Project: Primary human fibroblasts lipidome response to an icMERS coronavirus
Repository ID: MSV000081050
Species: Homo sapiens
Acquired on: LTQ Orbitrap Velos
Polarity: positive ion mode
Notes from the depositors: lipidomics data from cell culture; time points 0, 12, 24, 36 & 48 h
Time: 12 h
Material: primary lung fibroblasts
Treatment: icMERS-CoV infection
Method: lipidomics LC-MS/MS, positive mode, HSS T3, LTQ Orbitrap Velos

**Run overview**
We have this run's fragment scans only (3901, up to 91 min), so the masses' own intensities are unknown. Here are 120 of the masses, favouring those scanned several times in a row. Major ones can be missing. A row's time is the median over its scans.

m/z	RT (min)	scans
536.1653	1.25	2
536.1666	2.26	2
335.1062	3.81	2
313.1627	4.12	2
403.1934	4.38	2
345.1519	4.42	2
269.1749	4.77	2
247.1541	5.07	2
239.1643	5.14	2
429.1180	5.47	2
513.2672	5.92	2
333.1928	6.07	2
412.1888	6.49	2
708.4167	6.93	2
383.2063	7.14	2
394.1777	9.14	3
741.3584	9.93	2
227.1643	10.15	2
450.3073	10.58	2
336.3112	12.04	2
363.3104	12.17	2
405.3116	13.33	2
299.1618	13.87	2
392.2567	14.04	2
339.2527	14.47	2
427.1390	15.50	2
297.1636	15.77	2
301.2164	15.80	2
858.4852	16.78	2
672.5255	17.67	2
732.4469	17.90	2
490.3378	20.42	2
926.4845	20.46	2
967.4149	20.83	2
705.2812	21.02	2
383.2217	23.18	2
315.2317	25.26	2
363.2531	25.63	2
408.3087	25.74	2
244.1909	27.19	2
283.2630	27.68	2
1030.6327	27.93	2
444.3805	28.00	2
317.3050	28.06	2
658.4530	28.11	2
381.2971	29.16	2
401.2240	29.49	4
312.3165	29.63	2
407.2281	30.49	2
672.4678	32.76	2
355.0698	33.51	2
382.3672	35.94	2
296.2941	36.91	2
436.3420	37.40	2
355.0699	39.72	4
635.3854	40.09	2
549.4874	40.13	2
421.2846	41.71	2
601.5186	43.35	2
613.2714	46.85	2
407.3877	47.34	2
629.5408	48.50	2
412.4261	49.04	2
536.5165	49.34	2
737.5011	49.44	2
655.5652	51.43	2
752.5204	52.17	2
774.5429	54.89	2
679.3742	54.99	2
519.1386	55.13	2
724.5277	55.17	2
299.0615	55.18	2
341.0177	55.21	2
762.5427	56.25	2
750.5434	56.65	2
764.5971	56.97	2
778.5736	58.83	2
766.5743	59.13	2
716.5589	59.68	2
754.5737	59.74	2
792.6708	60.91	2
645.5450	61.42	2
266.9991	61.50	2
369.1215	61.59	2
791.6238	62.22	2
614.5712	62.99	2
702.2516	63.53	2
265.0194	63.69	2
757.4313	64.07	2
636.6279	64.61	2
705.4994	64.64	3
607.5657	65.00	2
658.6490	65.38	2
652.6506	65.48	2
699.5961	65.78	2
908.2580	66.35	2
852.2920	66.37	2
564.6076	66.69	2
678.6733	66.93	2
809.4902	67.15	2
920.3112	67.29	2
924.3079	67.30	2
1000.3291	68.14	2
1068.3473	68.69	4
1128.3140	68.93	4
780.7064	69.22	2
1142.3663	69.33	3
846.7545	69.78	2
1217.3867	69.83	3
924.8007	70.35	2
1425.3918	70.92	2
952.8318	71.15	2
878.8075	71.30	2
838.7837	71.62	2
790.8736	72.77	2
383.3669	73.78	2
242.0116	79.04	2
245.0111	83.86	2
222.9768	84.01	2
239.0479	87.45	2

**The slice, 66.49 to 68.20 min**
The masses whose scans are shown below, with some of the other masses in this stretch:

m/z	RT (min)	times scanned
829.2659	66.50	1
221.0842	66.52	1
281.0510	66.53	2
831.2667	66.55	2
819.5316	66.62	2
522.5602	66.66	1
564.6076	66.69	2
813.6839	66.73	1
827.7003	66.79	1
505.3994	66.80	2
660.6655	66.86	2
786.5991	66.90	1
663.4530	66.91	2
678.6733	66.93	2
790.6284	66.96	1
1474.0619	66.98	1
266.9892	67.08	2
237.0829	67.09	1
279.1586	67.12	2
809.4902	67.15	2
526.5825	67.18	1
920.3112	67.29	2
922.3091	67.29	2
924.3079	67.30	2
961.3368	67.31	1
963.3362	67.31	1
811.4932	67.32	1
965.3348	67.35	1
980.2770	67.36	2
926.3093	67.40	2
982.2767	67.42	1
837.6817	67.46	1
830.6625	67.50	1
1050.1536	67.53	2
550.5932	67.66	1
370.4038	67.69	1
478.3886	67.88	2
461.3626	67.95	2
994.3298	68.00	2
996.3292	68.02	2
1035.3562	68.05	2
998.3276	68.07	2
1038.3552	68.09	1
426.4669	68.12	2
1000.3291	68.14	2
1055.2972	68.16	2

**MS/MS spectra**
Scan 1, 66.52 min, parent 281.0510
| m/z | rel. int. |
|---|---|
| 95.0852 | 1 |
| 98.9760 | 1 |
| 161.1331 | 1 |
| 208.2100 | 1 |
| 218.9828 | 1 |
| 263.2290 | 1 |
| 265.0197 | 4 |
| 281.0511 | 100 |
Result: Not annotated.

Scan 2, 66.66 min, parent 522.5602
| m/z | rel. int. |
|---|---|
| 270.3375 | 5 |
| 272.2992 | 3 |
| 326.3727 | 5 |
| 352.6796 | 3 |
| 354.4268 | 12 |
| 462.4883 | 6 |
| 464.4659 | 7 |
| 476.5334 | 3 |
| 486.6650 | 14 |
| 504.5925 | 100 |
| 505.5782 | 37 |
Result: Reads as inorganic or metal-containing ion. Confidence 0.65.

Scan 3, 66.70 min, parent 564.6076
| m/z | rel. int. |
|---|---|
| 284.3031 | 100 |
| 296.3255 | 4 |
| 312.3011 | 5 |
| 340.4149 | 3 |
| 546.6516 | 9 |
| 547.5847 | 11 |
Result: Ion formula C38H78NO+; adduct and structure open. This scan alone may not settle the call.

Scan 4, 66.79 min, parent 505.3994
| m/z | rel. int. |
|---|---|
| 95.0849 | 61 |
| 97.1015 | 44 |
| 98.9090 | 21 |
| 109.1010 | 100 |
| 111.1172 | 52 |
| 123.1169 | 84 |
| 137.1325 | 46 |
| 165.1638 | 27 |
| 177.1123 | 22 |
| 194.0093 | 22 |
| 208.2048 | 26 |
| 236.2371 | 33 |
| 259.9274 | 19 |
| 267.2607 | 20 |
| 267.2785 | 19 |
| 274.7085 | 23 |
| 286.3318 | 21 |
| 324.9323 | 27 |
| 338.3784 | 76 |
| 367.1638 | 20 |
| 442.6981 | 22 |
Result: Tentative composition C30H53N2O4+. Confidence 0.83.

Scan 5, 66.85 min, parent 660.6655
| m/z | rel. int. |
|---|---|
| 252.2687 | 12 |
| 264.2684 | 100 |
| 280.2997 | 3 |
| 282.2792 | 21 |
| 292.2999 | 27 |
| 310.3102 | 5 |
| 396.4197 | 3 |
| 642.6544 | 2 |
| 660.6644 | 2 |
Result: [M+H-H2O]+ of Cer 18:1;O2/26:0, C44H87NO3 (rule-based lipid annotation).

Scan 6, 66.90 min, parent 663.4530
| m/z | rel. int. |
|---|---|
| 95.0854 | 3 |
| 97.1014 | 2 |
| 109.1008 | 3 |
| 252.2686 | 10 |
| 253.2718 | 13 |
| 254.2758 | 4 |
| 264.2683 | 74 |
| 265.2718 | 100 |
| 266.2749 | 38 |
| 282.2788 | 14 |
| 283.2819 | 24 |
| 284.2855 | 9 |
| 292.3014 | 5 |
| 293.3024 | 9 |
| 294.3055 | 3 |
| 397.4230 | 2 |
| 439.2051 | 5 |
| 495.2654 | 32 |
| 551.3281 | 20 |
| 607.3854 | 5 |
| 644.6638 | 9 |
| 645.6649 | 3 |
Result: Likely formula C42H63O4P ([M+H]+, ion C42H64O4P+). Much of the strong signal is not assigned to this ion.

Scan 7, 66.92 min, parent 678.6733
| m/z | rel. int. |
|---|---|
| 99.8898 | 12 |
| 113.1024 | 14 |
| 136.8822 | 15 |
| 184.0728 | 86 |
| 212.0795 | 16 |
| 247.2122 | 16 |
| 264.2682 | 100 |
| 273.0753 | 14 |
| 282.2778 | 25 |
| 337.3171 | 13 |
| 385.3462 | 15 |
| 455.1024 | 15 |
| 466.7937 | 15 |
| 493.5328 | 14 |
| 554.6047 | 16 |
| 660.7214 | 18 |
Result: [M+H]+ of Cer 18:1;O2/26:0, C44H87NO3 (rule-based lipid annotation). Double-bond positions are not determined.

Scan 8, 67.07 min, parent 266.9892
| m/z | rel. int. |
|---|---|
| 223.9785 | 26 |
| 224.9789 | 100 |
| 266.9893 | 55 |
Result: Reads as inorganic or metal-containing ion. Confidence 0.80.

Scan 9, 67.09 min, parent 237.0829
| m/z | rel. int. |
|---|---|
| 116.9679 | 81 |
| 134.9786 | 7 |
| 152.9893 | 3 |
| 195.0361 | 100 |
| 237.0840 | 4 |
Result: Reads as inorganic or metal-containing ion. Confidence 0.93.

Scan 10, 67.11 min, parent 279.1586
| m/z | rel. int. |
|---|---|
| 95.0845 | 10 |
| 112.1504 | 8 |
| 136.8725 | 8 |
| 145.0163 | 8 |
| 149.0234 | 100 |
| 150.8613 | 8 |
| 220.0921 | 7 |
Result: Likely formula C16H22O4 ([M+H]+, ion C16H23O4+). Confidence 0.96.

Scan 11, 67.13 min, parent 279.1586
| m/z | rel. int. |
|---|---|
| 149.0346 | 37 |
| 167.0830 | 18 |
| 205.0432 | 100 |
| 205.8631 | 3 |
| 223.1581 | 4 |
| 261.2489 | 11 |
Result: Ion formula C16H23O4+; adduct and structure open. This scan alone may not settle the call. Much of the strong signal is not assigned to this ion.

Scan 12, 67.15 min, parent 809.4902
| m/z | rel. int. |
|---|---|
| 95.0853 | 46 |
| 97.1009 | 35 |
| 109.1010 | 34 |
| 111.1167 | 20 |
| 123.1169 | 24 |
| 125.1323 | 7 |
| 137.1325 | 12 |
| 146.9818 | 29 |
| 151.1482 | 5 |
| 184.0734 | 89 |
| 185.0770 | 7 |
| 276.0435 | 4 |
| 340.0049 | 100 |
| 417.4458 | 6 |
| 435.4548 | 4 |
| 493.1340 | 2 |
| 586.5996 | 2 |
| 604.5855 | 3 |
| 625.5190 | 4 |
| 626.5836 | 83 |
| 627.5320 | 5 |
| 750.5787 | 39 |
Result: By mass alone: 123.1169 C9H15+, 111.1167 C8H15+, 109.1010 C8H13+, 97.1009 C7H13+, 95.0853 C7H11+.

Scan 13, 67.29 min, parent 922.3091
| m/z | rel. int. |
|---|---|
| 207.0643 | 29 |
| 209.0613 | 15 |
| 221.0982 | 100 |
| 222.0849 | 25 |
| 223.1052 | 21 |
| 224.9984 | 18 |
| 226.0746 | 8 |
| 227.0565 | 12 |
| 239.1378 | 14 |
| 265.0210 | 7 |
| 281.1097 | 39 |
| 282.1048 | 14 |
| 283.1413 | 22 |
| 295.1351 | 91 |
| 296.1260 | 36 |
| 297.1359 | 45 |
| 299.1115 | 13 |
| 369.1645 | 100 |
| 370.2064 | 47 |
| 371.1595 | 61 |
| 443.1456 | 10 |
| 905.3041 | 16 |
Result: Reads as siloxane background ion. This scan alone may not settle the call. Confidence 0.93.

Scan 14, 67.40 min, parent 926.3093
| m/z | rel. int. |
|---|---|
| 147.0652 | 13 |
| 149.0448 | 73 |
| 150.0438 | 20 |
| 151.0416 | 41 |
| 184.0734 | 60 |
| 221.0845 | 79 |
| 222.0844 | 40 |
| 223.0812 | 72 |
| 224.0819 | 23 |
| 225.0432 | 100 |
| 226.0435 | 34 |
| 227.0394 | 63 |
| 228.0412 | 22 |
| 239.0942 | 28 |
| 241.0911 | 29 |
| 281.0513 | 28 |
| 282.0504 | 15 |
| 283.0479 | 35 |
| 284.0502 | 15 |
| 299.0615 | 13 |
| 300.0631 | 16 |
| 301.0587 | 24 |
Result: By mass alone: 147.0652 C6H11O4+.

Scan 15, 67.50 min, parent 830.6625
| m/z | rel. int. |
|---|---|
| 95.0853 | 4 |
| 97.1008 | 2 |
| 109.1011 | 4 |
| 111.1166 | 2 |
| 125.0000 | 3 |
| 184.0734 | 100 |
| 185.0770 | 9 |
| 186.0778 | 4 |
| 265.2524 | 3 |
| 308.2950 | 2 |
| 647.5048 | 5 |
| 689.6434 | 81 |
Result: Ion formula C47H93NO8P+; adduct and structure open. Confidence 0.97.

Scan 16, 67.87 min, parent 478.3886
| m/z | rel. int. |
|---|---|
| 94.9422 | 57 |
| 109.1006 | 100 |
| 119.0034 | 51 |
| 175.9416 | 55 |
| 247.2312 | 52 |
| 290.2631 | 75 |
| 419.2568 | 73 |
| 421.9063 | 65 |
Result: Tentative composition C29H52NO4+.

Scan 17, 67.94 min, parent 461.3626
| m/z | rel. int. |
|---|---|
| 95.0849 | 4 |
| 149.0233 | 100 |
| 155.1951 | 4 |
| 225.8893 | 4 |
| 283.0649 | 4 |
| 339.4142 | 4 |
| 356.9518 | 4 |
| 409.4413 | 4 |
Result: Tentative composition C29H49O4+. Confidence 0.74. Likely class: Benzene and substituted derivatives.
Possible structures for C29H48O4 [M+H]+ (probability): 1-O-decyl 2-O-undecyl benzene-1,2-dicarboxylate, CCCCCCCCCCCOC(=O)c1ccccc1C(=O)OCCCCCCCCCC, p=0.20 | 1-O-decyl 2-O-(9-methyldecyl) benzene-1,2-dicarboxylate, CCCCCCCCCCOC(=O)c1ccccc1C(=O)OCCCCCCCCC(C)C, p=0.06 | 1-O-hexadecyl 2-O-(3-methylbutyl) benzene-1,2-dicarboxylate, CCCCCCCCCCCCCCCCOC(=O)c1ccccc1C(=O)OCCC(C)C, p=0.05 | CCCCCCCCCCCCCCOC(=O)c1ccccc1C(=O)OC(C)CCC(C)C, p=0.04 | 2-O-(8-methylnonyl) 1-O-undecyl benzene-1,2-dicarboxylate, CCCCCCCCCCCOC(=O)c1ccccc1C(=O)OCCCCCCCC(C)C, p=0.04 | not listed, p=0.61

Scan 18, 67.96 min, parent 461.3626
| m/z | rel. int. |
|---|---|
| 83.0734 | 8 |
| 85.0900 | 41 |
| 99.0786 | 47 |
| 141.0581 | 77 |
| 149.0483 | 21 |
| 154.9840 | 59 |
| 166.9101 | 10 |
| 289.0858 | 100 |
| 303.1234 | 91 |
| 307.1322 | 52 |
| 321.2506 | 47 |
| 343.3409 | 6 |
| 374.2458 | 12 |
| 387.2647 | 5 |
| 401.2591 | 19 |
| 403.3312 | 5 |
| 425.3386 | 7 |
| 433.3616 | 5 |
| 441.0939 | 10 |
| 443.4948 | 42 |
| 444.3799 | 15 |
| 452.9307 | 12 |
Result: Tentative composition C29H49O4+. This scan alone may not settle the call. Much of the strong signal is not assigned to this ion.

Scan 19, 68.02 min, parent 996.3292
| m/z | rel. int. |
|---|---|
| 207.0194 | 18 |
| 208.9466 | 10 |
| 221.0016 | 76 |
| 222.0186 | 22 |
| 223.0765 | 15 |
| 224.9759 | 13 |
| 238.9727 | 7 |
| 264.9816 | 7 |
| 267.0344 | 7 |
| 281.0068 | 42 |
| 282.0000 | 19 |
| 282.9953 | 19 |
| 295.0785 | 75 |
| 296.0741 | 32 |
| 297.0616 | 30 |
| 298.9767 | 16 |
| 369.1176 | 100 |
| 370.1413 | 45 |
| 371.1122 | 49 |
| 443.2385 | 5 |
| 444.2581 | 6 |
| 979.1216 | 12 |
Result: Reads as siloxane background ion. This scan alone may not settle the call. Confidence 0.93.

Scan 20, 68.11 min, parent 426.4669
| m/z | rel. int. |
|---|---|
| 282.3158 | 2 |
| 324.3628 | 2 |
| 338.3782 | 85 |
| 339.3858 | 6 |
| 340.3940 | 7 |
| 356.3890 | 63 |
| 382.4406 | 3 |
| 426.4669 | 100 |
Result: Ion formula C28H60NO+; adduct and structure open. Confidence 0.98.

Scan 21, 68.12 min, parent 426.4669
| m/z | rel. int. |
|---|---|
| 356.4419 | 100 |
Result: Tentative composition C28H60NO+. Much of the strong signal is not assigned to this ion.

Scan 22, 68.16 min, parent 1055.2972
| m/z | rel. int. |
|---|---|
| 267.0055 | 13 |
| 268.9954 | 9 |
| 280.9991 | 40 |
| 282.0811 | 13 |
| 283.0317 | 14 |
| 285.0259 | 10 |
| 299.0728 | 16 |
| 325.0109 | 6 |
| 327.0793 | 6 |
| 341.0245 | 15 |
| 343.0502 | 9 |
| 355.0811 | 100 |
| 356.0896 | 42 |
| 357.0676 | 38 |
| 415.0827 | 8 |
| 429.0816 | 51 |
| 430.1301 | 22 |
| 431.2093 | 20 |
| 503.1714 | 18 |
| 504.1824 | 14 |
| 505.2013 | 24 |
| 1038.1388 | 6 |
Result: Reads as siloxane background ion. This scan alone may not settle the call. Confidence 0.93.

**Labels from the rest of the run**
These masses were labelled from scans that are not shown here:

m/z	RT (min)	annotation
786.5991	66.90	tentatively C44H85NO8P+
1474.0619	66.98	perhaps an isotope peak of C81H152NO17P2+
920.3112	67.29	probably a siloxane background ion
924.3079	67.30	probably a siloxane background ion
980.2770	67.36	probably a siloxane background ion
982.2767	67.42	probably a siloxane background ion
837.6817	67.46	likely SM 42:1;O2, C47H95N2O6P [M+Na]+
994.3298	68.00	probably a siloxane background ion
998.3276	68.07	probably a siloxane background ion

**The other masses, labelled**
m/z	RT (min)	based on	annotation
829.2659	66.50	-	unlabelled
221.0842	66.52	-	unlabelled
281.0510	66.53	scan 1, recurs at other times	unlabelled (perhaps background, or a peak's tail)
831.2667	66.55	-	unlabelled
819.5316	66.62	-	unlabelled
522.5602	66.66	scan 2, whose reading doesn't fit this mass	unlabelled
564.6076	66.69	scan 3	probably C38H78NO+
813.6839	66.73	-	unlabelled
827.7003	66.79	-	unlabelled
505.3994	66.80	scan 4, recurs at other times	tentatively C30H53N2O4+ (perhaps background, or a peak's tail)
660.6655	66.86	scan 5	Cer 18:1;O2/26:0, C44H87NO3 [M+H-H2O]+
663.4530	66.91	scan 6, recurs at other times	probably C42H63O4P [M+H]+ (the spectrum may be mixed) (perhaps background, or a peak's tail)
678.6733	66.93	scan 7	Cer 18:1;O2/26:0, C44H87NO3 [M+H]+
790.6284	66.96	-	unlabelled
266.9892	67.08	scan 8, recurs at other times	probably an inorganic or metal-containing ion (perhaps background, or a peak's tail)
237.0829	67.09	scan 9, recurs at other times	probably an inorganic or metal-containing ion (perhaps background, or a peak's tail)
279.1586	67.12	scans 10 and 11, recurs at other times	probably C16H22O4 [M+H]+ (perhaps background, or a peak's tail)
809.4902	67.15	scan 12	unlabelled
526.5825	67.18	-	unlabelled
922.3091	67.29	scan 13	probably a siloxane background ion
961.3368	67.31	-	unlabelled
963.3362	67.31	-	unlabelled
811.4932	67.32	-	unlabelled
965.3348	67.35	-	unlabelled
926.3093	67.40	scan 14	unlabelled
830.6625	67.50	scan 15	C47H93NO8P+
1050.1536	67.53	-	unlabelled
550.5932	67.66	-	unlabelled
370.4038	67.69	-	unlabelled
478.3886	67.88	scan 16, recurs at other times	tentatively C29H52NO4+ (perhaps background, or a peak's tail)
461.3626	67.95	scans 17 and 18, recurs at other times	tentatively C29H49O4+ (perhaps background, or a peak's tail)
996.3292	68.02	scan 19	probably a siloxane background ion
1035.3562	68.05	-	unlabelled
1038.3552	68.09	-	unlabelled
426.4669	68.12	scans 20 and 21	C28H60NO+
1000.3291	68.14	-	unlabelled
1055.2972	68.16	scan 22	probably a siloxane background ion